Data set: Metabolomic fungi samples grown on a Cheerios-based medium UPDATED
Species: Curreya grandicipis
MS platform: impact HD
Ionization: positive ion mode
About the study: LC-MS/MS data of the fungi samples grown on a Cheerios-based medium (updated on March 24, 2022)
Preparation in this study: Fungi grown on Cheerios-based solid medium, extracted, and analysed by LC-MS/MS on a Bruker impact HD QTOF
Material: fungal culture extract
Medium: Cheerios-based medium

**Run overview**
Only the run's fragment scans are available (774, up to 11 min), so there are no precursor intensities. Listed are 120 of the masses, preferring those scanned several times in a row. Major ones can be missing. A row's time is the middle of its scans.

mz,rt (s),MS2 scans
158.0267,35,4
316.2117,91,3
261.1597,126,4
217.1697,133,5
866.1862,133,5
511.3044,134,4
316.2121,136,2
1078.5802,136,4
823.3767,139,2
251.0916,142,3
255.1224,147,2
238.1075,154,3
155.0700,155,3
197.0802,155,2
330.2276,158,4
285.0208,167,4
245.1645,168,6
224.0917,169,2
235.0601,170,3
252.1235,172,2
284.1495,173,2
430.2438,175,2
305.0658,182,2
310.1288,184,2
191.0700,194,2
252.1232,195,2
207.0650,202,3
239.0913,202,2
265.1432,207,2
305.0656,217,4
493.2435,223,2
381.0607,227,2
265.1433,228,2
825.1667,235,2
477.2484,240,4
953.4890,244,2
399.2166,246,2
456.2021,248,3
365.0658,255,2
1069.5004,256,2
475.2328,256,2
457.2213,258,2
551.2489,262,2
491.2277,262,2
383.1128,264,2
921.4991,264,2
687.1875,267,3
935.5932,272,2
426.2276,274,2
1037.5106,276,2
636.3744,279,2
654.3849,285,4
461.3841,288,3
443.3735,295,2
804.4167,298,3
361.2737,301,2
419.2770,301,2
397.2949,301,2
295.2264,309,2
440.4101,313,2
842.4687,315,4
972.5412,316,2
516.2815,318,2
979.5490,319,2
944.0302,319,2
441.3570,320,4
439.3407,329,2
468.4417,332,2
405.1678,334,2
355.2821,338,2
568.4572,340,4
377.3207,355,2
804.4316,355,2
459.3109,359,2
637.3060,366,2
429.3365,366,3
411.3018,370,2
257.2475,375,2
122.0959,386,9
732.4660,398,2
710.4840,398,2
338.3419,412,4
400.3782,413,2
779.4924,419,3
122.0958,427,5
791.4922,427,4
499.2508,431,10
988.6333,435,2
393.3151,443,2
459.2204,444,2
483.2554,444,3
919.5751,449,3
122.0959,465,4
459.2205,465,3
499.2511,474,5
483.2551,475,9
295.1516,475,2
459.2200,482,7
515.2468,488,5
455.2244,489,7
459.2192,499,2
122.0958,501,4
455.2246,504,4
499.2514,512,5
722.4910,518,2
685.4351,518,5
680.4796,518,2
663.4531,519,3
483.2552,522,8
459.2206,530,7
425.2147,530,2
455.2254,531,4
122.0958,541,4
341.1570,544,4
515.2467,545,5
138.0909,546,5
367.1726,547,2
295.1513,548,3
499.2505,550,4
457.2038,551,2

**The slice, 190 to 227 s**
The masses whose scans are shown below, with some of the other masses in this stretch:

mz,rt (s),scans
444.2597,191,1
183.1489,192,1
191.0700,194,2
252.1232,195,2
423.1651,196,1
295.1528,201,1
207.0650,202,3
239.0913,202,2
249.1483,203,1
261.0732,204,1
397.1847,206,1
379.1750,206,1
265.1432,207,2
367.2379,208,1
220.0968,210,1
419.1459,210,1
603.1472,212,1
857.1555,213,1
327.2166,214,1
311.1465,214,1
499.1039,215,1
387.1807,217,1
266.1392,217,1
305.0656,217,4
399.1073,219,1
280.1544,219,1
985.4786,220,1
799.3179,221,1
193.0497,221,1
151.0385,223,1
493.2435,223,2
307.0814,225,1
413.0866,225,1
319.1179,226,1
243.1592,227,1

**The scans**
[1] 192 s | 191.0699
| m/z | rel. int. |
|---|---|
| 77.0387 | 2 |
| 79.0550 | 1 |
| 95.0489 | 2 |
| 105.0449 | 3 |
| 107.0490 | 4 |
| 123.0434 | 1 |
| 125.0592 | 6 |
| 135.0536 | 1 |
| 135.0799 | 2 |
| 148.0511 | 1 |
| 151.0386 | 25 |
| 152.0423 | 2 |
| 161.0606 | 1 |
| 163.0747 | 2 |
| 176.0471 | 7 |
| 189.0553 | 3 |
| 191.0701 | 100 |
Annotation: The ion is C11H11O3+.
Annotated peaks:
- 77.0387 C6H5+
- 95.0489 C6H7O+ (C5H4O2 lost)
- 107.0490 C7H7O+ (C4H4O2 lost)
- 125.0592 C7H9O2+ (C4H2O lost)
- 135.0799 C9H11O+ (C2O2 lost)
- 151.0386 C8H7O3+ (C3H4 lost)
- 163.0747 C10H11O2+ (CO lost)
- 176.0471 C10H8O3+•
- 191.0701 C11H11O3+ precursor

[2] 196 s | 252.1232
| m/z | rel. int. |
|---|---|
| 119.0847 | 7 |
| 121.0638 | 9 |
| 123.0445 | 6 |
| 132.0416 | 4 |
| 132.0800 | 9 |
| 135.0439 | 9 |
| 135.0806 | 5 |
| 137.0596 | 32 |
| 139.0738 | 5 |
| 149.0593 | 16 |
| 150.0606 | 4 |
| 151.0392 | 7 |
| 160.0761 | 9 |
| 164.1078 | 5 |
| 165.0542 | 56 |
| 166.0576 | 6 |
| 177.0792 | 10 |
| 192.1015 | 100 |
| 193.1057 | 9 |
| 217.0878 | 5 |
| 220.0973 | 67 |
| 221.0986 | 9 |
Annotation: The ion is C13H18NO4+.
Annotated peaks:
- 119.0847 C9H11+
- 121.0638 C8H9O+
- 132.0800 C9H10N+
- 135.0439 C8H7O2+
- 135.0806 C9H11O+
- 137.0596 C8H9O2+
- 149.0593 C9H9O2+
- 151.0392 C8H7O3+
- 160.0761 C10H10NO+ (C3H8O3 lost)
- 165.0542 C9H9O3+ (C4H9NO lost)
- 192.1015 C11H14NO2+ (C2H4O2 lost)

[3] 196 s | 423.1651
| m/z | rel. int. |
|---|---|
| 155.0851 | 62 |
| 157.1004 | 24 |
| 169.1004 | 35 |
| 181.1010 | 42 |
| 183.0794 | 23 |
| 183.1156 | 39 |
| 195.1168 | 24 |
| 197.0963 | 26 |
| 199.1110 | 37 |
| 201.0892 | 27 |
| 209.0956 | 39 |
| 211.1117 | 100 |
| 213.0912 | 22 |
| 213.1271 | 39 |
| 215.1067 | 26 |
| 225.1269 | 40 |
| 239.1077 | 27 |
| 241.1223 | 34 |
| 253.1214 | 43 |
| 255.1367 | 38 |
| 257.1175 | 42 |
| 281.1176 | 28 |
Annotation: Ion C21H27O9+, likely [M+H]+ of C21H26O9; structure open.
Annotated peaks:
- 155.0851 C12H11+
- 157.1004 C12H13+
- 169.1004 C13H13+
- 181.1010 C14H13+
- 183.0794 C13H11O+
- 183.1156 C14H15+
- 195.1168 C15H15+
- 197.0963 C14H13O+
- 199.1110 C14H15O+
- 209.0956 C15H13O+
- 211.1117 C15H15O+
- 213.0912 C14H13O2+
- 213.1271 C15H17O+
- 215.1067 C14H15O2+
- 225.1269 C16H17O+
- 241.1223 C16H17O2+
- 253.1214 C17H17O2+
- 255.1367 C17H19O2+

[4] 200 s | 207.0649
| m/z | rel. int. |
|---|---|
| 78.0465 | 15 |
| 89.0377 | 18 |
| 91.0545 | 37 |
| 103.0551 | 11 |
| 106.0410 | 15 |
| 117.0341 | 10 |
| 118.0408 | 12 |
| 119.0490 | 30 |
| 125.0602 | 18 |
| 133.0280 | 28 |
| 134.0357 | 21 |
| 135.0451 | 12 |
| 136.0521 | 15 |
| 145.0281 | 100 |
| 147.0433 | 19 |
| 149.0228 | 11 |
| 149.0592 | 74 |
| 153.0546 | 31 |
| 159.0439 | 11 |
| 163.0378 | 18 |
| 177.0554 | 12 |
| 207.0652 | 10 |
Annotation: The ion is C11H11O4+.
Annotated peaks:
- 78.0465 C6H6+•
- 89.0377 C7H5+
- 91.0545 C7H7+
- 106.0410 C7H6O+•
- 117.0341 C8H5O+ (C3H6O3 lost)
- 118.0408 C8H6O+•
- 119.0490 C8H7O+ (C3H4O3 lost)
- 125.0602 C7H9O2+ (C4H2O2 lost)
- 133.0280 C8H5O2+ (C3H6O2 lost)
- 134.0357 C8H6O2+•
- 136.0521 C8H8O2+•
- 145.0281 C9H5O2+ (C2H6O2 lost)
- 147.0433 C9H7O2+ (C2H4O2 lost)
- 149.0228 C8H5O3+ (C3H6O lost)
- 149.0592 C9H9O2+ (C2H2O2 lost)
- 153.0546 C8H9O3+ (C3H2O lost)
- 159.0439 C10H7O2+ (CH4O2 lost)
- 163.0378 C9H7O3+ (C2H4O lost)
- 207.0652 C11H11O4+ precursor

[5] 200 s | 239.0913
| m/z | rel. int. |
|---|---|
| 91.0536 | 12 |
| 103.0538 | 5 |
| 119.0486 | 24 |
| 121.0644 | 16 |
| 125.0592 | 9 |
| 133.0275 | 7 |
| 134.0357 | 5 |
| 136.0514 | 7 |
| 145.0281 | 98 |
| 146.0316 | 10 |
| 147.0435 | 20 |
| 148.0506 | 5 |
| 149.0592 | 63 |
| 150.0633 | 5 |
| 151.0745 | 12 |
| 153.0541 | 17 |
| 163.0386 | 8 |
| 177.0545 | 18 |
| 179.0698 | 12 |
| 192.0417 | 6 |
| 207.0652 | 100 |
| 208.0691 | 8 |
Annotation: Ion C12H15O5+, likely [M+H]+ of C12H14O5; structure open.
Annotated peaks:
- 91.0536 C7H7+
- 103.0538 C8H7+
- 119.0486 C8H7O+
- 121.0644 C8H9O+
- 125.0592 C7H9O2+
- 133.0275 C8H5O2+
- 145.0281 C9H5O2+
- 147.0435 C9H7O2+ (C3H8O3 lost)
- 149.0592 C9H9O2+ (C3H6O3 lost)
- 151.0745 C9H11O2+ (C3H4O3 lost)
- 153.0541 C8H9O3+ (C4H6O2 lost)
- 163.0386 C9H7O3+ (C3H8O2 lost)
- 177.0545 C10H9O3+ (C2H6O2 lost)
- 179.0698 C10H11O3+ (C2H4O2 lost)
- 207.0652 C11H11O4+ (CH4O lost)

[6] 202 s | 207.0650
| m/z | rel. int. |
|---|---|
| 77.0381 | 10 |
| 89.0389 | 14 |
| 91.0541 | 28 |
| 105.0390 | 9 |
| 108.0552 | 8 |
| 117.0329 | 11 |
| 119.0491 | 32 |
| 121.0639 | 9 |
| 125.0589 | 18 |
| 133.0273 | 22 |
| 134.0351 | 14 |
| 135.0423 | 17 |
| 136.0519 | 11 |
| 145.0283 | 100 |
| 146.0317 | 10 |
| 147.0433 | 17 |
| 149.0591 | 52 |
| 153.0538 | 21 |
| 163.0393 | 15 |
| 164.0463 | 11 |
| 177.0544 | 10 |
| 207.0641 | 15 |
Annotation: The ion is C11H11O4+.
Annotated peaks:
- 77.0381 C6H5+
- 89.0389 C7H5+
- 91.0541 C7H7+
- 117.0329 C8H5O+ (C3H6O3 lost)
- 119.0491 C8H7O+ (C3H4O3 lost)
- 121.0639 C8H9O+ (C3H2O3 lost)
- 125.0589 C7H9O2+ (C4H2O2 lost)
- 133.0273 C8H5O2+ (C3H6O2 lost)
- 134.0351 C8H6O2+•
- 136.0519 C8H8O2+•
- 145.0283 C9H5O2+ (C2H6O2 lost)
- 147.0433 C9H7O2+ (C2H4O2 lost)
- 149.0591 C9H9O2+ (C2H2O2 lost)
- 153.0538 C8H9O3+ (C3H2O lost)
- 163.0393 C9H7O3+ (C2H4O lost)
- 164.0463 C9H8O3+•
- 177.0544 C10H9O3+ (CH2O lost)
- 207.0641 C11H11O4+ precursor

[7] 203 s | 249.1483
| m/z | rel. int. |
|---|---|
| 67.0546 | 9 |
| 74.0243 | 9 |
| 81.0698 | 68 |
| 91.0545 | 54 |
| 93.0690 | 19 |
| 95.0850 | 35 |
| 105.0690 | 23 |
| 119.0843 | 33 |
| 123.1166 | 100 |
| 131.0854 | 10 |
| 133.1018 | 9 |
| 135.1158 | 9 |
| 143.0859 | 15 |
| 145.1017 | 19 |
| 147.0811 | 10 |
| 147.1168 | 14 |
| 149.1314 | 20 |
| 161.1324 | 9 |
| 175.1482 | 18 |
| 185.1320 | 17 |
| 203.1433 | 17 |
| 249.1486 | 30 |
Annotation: The ion is C15H21O3+.
Annotated peaks:
- 67.0546 C5H7+
- 81.0698 C6H9+
- 91.0545 C7H7+
- 93.0690 C7H9+
- 95.0850 C7H11+
- 105.0690 C8H9+
- 119.0843 C9H11+
- 123.1166 C9H15+
- 131.0854 C10H11+
- 135.1158 C10H15+
- 143.0859 C11H11+
- 145.1017 C11H13+
- 147.1168 C11H15+
- 149.1314 C11H17+
- 161.1324 C12H17+ (C3H4O3 lost)
- 175.1482 C13H19+ (C2H2O3 lost)
- 185.1320 C14H17+ (CH2O2 + H2O lost)
- 203.1433 C14H19O+ (CH2O2 lost)
- 249.1486 C15H21O3+ precursor

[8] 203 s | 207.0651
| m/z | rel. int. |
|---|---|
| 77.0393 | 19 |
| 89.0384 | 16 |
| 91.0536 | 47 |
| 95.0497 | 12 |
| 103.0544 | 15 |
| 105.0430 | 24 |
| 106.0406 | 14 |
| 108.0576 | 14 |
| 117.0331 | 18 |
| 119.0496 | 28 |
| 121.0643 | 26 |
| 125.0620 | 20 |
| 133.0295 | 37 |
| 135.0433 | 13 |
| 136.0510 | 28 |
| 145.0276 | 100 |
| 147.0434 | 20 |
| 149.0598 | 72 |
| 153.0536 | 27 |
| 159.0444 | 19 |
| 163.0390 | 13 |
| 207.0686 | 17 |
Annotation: The ion is C11H11O4+. May be an in-source fragment.
Annotated peaks:
- 89.0384 C7H5+
- 91.0536 C7H7+
- 95.0497 C6H7O+
- 103.0544 C8H7+
- 106.0406 C7H6O+•
- 117.0331 C8H5O+ (C3H6O3 lost)
- 119.0496 C8H7O+ (C3H4O3 lost)
- 121.0643 C8H9O+ (C3H2O3 lost)
- 135.0433 C8H7O2+ (C3H4O2 lost)
- 136.0510 C8H8O2+•
- 145.0276 C9H5O2+ (C2H6O2 lost)
- 147.0434 C9H7O2+ (C2H4O2 lost)
- 149.0598 C9H9O2+ (C2H2O2 lost)
- 153.0536 C8H9O3+ (C3H2O lost)
- 159.0444 C10H7O2+ (CH4O2 lost)
- 163.0390 C9H7O3+ (C2H4O lost)

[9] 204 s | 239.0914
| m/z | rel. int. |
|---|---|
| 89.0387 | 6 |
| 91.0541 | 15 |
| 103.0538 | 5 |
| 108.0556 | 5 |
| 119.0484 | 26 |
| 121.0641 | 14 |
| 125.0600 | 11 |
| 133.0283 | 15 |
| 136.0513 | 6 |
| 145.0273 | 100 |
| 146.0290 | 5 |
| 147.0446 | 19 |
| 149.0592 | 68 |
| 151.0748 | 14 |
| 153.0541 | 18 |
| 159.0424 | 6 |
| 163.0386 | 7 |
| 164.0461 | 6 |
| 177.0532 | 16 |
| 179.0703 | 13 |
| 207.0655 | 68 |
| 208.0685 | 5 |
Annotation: Ion C12H15O5+, likely [M+H]+ of C12H14O5; structure open.
Annotated peaks:
- 89.0387 C7H5+
- 91.0541 C7H7+
- 103.0538 C8H7+
- 119.0484 C8H7O+
- 121.0641 C8H9O+
- 125.0600 C7H9O2+
- 133.0283 C8H5O2+
- 145.0273 C9H5O2+
- 147.0446 C9H7O2+ (C3H8O3 lost)
- 149.0592 C9H9O2+ (C3H6O3 lost)
- 151.0748 C9H11O2+ (C3H4O3 lost)
- 153.0541 C8H9O3+ (C4H6O2 lost)
- 163.0386 C9H7O3+ (C3H8O2 lost)
- 177.0532 C10H9O3+ (C2H6O2 lost)
- 179.0703 C10H11O3+ (C2H4O2 lost)

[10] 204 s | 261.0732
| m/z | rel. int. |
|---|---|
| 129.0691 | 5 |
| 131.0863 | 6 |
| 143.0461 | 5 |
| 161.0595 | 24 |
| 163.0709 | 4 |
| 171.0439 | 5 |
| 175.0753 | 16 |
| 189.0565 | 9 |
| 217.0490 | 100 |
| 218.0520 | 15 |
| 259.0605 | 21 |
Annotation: Appears at about the same time as scan 5, and together they fit one molecule, C12H14O5, as [M+H]+ there and [M+Na]+ here. The ion is then C12H14NaO5+.

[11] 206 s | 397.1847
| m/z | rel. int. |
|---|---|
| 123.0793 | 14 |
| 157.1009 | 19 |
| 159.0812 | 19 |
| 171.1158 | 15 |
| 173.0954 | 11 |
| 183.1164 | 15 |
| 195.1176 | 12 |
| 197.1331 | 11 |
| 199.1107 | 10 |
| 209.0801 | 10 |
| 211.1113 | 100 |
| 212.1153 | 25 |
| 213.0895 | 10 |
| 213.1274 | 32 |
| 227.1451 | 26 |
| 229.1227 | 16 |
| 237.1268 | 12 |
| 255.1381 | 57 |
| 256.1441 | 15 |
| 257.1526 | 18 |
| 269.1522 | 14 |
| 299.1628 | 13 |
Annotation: Ion C20H29O8+, likely [M+H]+ of C20H28O8; structure open.
Annotated peaks:
- 157.1009 C12H13+
- 171.1158 C13H15+
- 173.0954 C12H13O+
- 183.1164 C14H15+
- 199.1107 C14H15O+
- 209.0801 C11H13O4+
- 211.1113 C15H15O+
- 213.0895 C14H13O2+
- 213.1274 C15H17O+
- 237.1268 C17H17O+
- 255.1381 C17H19O2+
- 257.1526 C17H21O2+
- 269.1522 C18H21O2+
- 299.1628 C19H23O3+

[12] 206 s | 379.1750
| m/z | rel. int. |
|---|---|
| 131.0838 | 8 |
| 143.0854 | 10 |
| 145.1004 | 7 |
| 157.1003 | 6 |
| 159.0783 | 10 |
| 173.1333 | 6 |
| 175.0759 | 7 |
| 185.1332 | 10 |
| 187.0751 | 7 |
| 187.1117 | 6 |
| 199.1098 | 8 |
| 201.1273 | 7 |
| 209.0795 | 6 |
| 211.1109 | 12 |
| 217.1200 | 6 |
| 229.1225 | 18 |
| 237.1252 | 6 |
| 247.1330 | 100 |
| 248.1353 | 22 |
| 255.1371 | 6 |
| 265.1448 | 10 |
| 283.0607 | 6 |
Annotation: Ion C20H27O7+, likely [M+H]+ of C20H26O7; structure open.
Annotated peaks:
- 143.0854 C11H11+
- 145.1004 C11H13+
- 157.1003 C12H13+
- 187.0751 C12H11O2+
- 187.1117 C13H15O+
- 201.1273 C14H17O+
- 209.0795 C11H13O4+
- 211.1109 C15H15O+
- 229.1225 C15H17O2+
- 247.1330 C15H19O3+
- 255.1371 C17H19O2+

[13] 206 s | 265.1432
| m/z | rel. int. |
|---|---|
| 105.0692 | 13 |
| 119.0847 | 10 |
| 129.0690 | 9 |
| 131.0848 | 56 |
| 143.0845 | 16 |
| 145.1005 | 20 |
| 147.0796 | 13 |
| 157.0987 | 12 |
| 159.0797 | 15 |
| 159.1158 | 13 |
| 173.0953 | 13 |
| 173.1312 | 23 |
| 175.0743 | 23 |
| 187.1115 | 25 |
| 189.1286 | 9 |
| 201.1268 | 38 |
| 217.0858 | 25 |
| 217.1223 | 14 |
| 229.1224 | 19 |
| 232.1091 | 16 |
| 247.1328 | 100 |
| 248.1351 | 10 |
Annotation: Ion C15H21O4+, likely [M+H]+ of C15H20O4; structure open.
Annotated peaks:
- 105.0692 C8H9+
- 119.0847 C9H11+
- 129.0690 C10H9+
- 131.0848 C10H11+
- 143.0845 C11H11+
- 145.1005 C11H13+
- 147.0796 C10H11O+
- 159.0797 C11H11O+
- 159.1158 C12H15+
- 173.0953 C12H13O+ (C3H8O3 lost)
- 173.1312 C13H17+ (C2H4O4 lost)
- 175.0743 C11H11O2+ (C4H10O2 lost)
- 187.1115 C13H15O+ (C2H6O3 lost)
- 201.1268 C14H17O+ (CH2O2 + H2O lost)
- 217.0858 C13H13O3+
- 217.1223 C14H17O2+ (CH4O2 lost)
- 229.1224 C15H17O2+ (2 H2O lost)
- 232.1091 C14H16O3+•
- 247.1328 C15H19O3+ (H2O lost)

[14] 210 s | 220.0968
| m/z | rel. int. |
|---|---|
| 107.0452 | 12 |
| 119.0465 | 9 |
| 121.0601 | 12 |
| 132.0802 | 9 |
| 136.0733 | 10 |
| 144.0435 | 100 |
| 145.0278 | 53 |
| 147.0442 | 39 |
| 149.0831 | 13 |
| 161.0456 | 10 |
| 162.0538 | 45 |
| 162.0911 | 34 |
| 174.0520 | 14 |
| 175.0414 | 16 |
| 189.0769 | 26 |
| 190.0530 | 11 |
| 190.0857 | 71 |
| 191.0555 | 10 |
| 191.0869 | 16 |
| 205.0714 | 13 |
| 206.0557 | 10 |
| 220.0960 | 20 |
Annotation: The ion is C12H14NO3+.
Annotated peaks:
- 132.0802 C9H10N+ (C3H4O3 lost)
- 144.0435 C9H6NO+ (C3H8O2 lost)
- 145.0278 C9H5O2+ (C3H9NO lost)
- 147.0442 C9H7O2+ (C3H7NO lost)
- 149.0831 C9H11NO+•
- 162.0538 C9H8NO2+ (C3H6O lost)
- 162.0911 C10H12NO+ (C2H2O2 lost)
- 189.0769 C11H11NO2+•
- 190.0857 C11H12NO2+ (CH2O lost)
- 220.0960 C12H14NO3+ precursor

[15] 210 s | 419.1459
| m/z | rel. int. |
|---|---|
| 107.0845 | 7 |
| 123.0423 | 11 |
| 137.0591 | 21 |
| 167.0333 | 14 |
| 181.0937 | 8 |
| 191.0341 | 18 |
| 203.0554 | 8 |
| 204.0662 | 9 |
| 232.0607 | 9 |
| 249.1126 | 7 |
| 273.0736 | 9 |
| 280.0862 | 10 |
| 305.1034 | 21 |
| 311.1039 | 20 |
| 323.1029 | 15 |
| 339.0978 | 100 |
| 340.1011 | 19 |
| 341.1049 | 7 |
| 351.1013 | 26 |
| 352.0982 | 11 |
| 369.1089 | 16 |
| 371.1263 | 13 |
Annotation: Best ion formula, uncertain: C23H24NaO6+.
Structure candidates for C23H24O6 [M+Na]+, most likely first:
- Dihydrorotenone, COc1cc2c(cc1OC)C1C(=O)c3ccc4c(c3OC1CO2)CC(C(C)C)O4: 0.26
- COc1ccc(-c2c(C)c3ccc(OC(=O)C(C)(C)C)cc3oc2=O)cc1OC: 0.05
- COc1ccc(-c2c(C)c3cc(OC(=O)C(C)(C)C)ccc3oc2=O)cc1OC: 0.04
- other: 0.65
Annotated peaks:
- 107.0845 C8H11+
- 137.0591 C8H9O2+
- 167.0333 C8H7O4+
- 191.0341 C10H7O4+
- 311.1039 C20H16NaO2+

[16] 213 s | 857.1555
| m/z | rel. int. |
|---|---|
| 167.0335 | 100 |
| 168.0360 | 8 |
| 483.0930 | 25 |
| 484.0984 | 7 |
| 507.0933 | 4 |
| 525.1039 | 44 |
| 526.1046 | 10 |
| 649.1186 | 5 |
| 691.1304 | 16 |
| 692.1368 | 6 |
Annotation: Best ion formula, uncertain: C42H33O20+.
Annotated peaks:
- 167.0335 C8H7O4+
- 649.1186 C32H25O15+

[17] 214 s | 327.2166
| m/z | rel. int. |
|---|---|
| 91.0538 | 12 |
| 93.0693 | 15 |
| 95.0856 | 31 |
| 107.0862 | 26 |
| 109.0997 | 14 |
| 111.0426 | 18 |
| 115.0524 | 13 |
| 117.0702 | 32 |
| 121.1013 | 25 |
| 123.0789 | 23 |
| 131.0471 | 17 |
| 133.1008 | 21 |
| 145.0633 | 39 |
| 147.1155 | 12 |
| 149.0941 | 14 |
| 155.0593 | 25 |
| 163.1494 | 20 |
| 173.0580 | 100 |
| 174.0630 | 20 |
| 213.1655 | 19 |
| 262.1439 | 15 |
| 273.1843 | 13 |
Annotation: The ion is C18H31O5+. A better scan would help confirm this.

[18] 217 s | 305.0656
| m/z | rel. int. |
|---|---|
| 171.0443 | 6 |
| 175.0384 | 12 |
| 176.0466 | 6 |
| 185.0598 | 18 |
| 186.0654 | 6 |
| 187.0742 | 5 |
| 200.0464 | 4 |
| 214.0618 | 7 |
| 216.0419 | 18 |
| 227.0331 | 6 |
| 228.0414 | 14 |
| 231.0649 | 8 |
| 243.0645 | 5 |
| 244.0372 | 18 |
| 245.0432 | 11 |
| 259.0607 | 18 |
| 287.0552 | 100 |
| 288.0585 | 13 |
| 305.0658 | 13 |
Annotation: Ion C15H13O7+, likely [M+H]+ of C15H12O7; structure open.
Annotated peaks:
- 171.0443 C11H7O2+
- 175.0384 C10H7O3+
- 185.0598 C12H9O2+
- 187.0742 C12H11O2+
- 216.0419 C12H8O4+•
- 227.0331 C13H7O4+ (C2H6O3 lost)
- 228.0414 C13H8O4+•
- 231.0649 C13H11O4+ (C2H2O3 lost)
- 243.0645 C14H11O4+ (CH2O3 lost)
- 245.0432 C13H9O5+ (C2H4O2 lost)
- 287.0552 C15H11O6+ (H2O lost)
- 305.0658 C15H13O7+ precursor

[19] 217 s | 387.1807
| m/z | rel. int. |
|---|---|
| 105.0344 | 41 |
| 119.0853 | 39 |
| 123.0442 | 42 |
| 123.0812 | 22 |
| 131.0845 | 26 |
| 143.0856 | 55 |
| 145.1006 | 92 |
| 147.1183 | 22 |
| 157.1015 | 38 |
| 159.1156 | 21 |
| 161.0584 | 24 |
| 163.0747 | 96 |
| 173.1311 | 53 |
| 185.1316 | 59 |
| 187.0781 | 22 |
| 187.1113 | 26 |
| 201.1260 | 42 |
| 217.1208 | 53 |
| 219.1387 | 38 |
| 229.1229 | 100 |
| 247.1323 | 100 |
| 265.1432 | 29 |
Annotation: Ion C22H27O6+, likely [M+H]+ of C22H26O6; structure open.
Structure candidates for C22H26O6 [M+H]+, most likely first:
- CC1(CO)CCCC2(C)C1C(OC(=O)c1ccccc1)C=C1C(=O)OCC12O: 0.14
- CC1(C)C=CC2OC(=O)C3(O1)C(C)(O)CCC(OC(=O)c1ccccc1)C23C: 0.04
- other: 0.82
Annotated peaks:
- 119.0853 C9H11+
- 131.0845 C10H11+
- 143.0856 C11H11+
- 145.1006 C11H13+
- 157.1015 C12H13+
- 159.1156 C12H15+
- 161.0584 C10H9O2+
- 163.0747 C10H11O2+
- 173.1311 C13H17+
- 185.1316 C14H17+
- 187.1113 C13H15O+
- 201.1260 C14H17O+
- 217.1208 C14H17O2+
- 247.1323 C15H19O3+
- 265.1432 C15H21O4+

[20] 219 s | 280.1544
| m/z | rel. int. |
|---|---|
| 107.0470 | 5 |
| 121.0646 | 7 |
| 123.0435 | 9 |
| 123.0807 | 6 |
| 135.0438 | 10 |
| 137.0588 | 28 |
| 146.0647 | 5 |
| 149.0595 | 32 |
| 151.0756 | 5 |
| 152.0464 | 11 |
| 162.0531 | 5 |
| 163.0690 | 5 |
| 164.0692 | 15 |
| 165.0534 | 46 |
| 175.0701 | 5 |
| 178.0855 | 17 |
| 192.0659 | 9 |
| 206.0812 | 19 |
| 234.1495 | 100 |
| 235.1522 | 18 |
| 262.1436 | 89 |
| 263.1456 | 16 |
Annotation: The ion is C15H22NO4+.
Annotated peaks:
- 121.0646 C8H9O+
- 135.0438 C8H7O2+
- 137.0588 C8H9O2+
- 149.0595 C9H9O2+
- 151.0756 C9H11O2+
- 152.0464 C8H8O3+•
- 164.0692 C9H10NO2+
- 165.0534 C9H9O3+
- 178.0855 C10H12NO2+
- 192.0659 C10H10NO3+ (C5H12O lost)
- 206.0812 C11H12NO3+ (C4H10O lost)
- 262.1436 C15H20NO3+ (H2O lost)

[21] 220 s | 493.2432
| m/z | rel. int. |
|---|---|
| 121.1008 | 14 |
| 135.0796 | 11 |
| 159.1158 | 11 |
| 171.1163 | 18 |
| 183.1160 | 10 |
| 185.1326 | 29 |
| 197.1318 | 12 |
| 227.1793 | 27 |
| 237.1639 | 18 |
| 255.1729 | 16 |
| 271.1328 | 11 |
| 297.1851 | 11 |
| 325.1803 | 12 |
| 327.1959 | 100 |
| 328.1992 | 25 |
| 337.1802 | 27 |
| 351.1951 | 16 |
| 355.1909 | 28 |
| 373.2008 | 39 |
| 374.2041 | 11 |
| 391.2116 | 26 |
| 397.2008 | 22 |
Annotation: Ion C26H37O9+, likely [M+H]+ of C26H36O9; structure open.
Annotated peaks:
- 121.1008 C9H13+
- 135.0796 C9H11O+
- 159.1158 C12H15+
- 171.1163 C13H15+
- 183.1160 C14H15+
- 185.1326 C14H17+
- 197.1318 C15H17+
- 227.1793 C17H23+
- 237.1639 C18H21+
- 255.1729 C18H23O+
- 271.1328 C17H19O3+
- 297.1851 C20H25O2+
- 351.1951 C23H27O3+
- 373.2008 C22H29O5+
- 391.2116 C22H31O6+
- 397.2008 C24H29O5+

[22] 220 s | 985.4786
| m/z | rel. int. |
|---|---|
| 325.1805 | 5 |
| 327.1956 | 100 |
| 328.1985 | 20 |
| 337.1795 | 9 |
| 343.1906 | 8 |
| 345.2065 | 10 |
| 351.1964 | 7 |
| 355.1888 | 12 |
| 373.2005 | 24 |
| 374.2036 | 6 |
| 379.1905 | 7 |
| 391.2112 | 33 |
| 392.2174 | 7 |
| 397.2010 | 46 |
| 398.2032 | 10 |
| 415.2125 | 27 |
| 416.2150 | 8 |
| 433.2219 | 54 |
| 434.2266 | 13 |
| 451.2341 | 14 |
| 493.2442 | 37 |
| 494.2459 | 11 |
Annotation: Elutes with scan 21, and the two masses fit one molecule, C26H36O9, as [M+H]+ there and [2M+H]+ here. The ion is then C52H73O18+.
Annotated peaks:
- 327.1956 C21H27O3+
- 337.1795 C22H25O3+
- 343.1906 C21H27O4+
- 355.1888 C22H27O4+
- 373.2005 C22H29O5+
- 379.1905 C24H27O4+
- 391.2112 C22H31O6+
- 397.2010 C24H29O5+
- 433.2219 C24H33O7+

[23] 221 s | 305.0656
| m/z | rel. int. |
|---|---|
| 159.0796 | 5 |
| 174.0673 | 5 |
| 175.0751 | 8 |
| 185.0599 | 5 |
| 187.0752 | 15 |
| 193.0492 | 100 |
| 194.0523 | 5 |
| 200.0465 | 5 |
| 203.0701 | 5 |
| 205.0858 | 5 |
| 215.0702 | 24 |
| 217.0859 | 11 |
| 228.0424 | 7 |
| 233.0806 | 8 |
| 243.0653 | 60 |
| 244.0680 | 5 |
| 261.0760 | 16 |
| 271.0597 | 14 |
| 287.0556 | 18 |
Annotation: Ion C15H13O7+, likely [M+H]+ of C15H12O7; structure open.
Structure candidates for C15H12O7 [M+H]+, most likely first:
- COc1cc(OC)c2c(c1)C(=O)OC2c1coc(C(=O)O)c1 (in silico): 0.13
- COc1cc(O)c2c(c1)C1=CC(=O)C(C(=O)O)C1(C)OC2=O: 0.07
- other: 0.80
Annotated peaks:
- 159.0796 C11H11O+
- 175.0751 C11H11O2+
- 185.0599 C12H9O2+
- 187.0752 C12H11O2+
- 193.0492 C10H9O4+
- 203.0701 C12H11O3+
- 205.0858 C12H13O3+ (C3O4 lost)
- 215.0702 C13H11O3+ (C2H2O4 lost)
- 217.0859 C13H13O3+ (C2O4 lost)
- 233.0806 C13H13O4+ (C2O3 lost)
- 243.0653 C14H11O4+ (CH2O3 lost)

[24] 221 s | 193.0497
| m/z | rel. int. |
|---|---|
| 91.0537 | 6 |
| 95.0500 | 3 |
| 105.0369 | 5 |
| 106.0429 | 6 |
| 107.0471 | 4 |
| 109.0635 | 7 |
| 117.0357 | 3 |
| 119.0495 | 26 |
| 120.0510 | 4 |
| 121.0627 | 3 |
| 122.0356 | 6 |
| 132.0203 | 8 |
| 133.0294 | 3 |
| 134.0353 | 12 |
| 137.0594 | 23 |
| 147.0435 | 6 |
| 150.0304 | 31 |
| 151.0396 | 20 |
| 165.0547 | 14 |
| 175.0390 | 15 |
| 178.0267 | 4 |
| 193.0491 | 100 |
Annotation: The ion is C10H9O4+.
Annotated peaks:
- 91.0537 C7H7+
- 109.0635 C7H9O+ (C3O3 lost)
- 119.0495 C8H7O+ (C2H2O3 lost)
- 122.0356 C7H6O2+•
- 134.0353 C8H6O2+•
- 137.0594 C8H9O2+ (C2O2 lost)
- 147.0435 C9H7O2+ (CH2O2 lost)
- 150.0304 C8H6O3+•
- 165.0547 C9H9O3+ (CO lost)
- 175.0390 C10H7O3+ (H2O lost)
- 193.0491 C10H9O4+ precursor

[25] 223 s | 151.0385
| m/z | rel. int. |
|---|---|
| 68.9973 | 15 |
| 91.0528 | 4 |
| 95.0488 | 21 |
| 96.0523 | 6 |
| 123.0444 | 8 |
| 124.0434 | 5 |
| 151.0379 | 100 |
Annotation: Best ion formula, uncertain: C8H7O3+.
Annotated peaks:
- 68.9973 C3HO2+ (C5H6O lost)
- 95.0488 C6H7O+ (C2O2 lost)
- 151.0379 C8H7O3+ precursor

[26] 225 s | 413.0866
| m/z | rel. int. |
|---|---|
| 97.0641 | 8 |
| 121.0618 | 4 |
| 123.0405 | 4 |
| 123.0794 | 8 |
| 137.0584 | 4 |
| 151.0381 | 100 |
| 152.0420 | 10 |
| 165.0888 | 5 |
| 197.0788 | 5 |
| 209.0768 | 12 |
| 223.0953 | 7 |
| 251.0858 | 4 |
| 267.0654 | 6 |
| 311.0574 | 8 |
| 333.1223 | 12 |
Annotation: Ion C21H17O9+, likely [M+H]+ of C21H16O9; structure open.
Structure candidates for C21H16O9 [M+H]+, most likely first:
- Mitorubrinic acid, Cc1cc(O)cc(O)c1C(=O)OC1(C)C(=O)C=C2C=C(C=CC(=O)O)OC=C2C1=O: 0.43
- other: 0.57
Annotated peaks:
- 97.0641 C6H9O+
- 137.0584 C8H9O2+
- 151.0381 C8H7O3+
- 267.0654 C16H11O4+

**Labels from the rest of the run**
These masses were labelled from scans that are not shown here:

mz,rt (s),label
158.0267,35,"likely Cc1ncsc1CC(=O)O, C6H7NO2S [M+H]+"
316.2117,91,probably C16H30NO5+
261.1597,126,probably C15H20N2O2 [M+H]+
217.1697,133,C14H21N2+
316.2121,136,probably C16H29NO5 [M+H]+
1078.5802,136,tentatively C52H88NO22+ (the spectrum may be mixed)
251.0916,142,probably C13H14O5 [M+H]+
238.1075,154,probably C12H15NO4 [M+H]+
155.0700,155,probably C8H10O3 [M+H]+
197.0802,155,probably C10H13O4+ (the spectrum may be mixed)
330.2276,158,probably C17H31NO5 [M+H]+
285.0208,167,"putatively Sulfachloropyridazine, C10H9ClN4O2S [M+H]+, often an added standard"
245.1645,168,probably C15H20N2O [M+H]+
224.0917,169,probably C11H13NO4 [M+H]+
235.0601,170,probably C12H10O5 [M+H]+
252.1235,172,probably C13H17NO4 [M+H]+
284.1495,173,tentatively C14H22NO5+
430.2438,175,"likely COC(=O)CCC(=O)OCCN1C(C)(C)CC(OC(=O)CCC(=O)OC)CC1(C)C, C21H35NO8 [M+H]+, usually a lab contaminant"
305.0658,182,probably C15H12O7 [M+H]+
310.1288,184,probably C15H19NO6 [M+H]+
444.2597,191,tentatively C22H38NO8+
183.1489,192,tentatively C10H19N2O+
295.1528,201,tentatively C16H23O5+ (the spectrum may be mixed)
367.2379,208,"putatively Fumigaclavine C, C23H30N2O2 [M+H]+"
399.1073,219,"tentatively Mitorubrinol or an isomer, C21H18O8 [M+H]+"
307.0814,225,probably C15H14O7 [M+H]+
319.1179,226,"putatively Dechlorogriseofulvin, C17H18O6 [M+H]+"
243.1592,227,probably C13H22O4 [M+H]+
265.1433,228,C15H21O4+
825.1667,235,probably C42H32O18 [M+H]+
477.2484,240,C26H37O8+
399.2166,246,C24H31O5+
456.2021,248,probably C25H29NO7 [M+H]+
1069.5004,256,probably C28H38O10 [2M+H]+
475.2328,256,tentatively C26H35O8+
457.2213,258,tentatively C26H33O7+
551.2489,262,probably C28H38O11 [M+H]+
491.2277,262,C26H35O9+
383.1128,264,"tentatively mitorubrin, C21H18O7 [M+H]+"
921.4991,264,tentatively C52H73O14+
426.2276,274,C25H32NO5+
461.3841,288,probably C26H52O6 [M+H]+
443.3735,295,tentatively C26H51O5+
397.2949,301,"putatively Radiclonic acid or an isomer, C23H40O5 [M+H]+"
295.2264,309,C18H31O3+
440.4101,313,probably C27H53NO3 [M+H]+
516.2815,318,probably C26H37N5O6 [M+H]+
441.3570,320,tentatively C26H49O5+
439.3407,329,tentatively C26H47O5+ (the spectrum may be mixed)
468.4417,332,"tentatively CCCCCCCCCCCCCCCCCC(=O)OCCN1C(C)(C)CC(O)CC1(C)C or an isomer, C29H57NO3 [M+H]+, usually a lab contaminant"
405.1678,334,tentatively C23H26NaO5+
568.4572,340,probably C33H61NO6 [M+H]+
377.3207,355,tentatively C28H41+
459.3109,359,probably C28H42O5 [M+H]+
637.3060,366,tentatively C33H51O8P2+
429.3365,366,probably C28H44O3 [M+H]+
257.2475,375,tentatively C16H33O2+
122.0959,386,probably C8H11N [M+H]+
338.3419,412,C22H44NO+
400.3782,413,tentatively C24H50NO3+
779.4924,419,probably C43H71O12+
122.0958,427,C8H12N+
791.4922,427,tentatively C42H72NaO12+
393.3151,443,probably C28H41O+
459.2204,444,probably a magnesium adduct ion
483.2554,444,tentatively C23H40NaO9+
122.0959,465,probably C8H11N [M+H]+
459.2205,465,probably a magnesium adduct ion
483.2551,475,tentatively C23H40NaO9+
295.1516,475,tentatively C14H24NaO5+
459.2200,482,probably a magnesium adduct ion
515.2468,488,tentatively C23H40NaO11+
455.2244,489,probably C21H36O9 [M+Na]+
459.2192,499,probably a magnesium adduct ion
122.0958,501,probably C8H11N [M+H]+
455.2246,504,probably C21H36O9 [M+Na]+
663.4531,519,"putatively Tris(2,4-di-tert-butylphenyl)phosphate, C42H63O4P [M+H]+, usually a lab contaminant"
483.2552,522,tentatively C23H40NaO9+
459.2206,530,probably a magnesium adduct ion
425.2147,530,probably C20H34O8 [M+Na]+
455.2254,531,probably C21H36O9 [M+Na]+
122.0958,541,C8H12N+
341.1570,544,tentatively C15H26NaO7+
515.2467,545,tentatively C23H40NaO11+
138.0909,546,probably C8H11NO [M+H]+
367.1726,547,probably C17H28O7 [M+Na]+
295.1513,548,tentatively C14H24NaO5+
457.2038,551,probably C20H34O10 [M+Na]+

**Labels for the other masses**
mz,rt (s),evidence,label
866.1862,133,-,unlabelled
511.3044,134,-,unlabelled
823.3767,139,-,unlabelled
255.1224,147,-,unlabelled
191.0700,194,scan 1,C11H11O3+
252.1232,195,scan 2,C13H18NO4+
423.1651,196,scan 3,probably C21H26O9 [M+H]+
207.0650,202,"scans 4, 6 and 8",C11H11O4+
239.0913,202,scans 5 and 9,probably C12H14O5 [M+H]+
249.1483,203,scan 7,C15H21O3+
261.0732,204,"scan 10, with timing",probably [M+Na]+ of the molecule that gives 239.0913 (C12H14O5)
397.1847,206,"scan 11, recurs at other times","probably C20H28O8 [M+H]+ (perhaps background, or a peak's tail)"
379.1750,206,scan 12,probably C20H26O7 [M+H]+
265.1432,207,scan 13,probably C15H20O4 [M+H]+
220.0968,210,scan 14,C12H14NO3+
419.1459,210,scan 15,tentatively C23H24NaO6+
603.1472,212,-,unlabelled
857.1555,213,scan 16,tentatively C42H33O20+
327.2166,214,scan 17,probably C18H31O5+
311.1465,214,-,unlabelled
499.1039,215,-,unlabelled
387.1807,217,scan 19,probably C22H26O6 [M+H]+
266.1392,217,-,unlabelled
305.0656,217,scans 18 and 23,probably C15H12O7 [M+H]+
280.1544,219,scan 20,C15H22NO4+
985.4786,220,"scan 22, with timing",probably [2M+H]+ of the molecule that gives 493.2435 (C26H36O9)
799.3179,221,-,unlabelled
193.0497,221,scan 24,C10H9O4+
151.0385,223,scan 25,tentatively C8H7O3+
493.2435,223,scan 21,probably C26H36O9 [M+H]+
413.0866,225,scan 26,probably C21H16O9 [M+H]+
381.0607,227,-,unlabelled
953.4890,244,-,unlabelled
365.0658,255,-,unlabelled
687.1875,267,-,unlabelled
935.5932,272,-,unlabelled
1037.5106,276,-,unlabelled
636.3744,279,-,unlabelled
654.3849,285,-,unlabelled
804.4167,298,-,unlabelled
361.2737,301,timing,probably [M+H-2H2O]+ of the molecule that gives 397.2949 (putatively Radiclonic acid or an isomer)
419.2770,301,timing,probably [M+Na]+ of the molecule that gives 397.2949 (putatively Radiclonic acid or an isomer)
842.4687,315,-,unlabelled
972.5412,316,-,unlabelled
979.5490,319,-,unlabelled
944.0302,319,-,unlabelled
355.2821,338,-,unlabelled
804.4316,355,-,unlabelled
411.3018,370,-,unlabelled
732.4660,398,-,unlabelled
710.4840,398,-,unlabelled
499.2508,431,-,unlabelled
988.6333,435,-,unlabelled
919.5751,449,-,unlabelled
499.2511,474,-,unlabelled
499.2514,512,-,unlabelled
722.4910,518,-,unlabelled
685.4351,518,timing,"probably [M+Na]+ of the molecule that gives 663.4531 (putatively Tris(2,4-di-tert-butylphenyl)phosphate), usually a lab contaminant"
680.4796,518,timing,"probably [M+NH4]+ of the molecule that gives 663.4531 (putatively Tris(2,4-di-tert-butylphenyl)phosphate), usually a lab contaminant"
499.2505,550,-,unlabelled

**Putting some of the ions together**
- At 202 s, 2 masses probably come from one molecule, C12H14O5: 239.0913 [M+H]+ and 261.0732 [M+Na]+.
- At 223 s, 2 masses probably come from one molecule, C26H36O9: 493.2435 [M+H]+ and 985.4786 [2M+H]+.
- At 301 s, 3 masses probably come from one molecule, putatively Radiclonic acid or an isomer (C23H40O5): 397.2949 [M+H]+, 419.2770 [M+Na]+ and 361.2737 [M+H-2H2O]+.
- At 519 s, 3 masses probably come from one molecule, putatively Tris(2,4-di-tert-butylphenyl)phosphate (C42H63O4P), usually a lab contaminant: 663.4531 [M+H]+, 685.4351 [M+Na]+ and 680.4796 [M+NH4]+.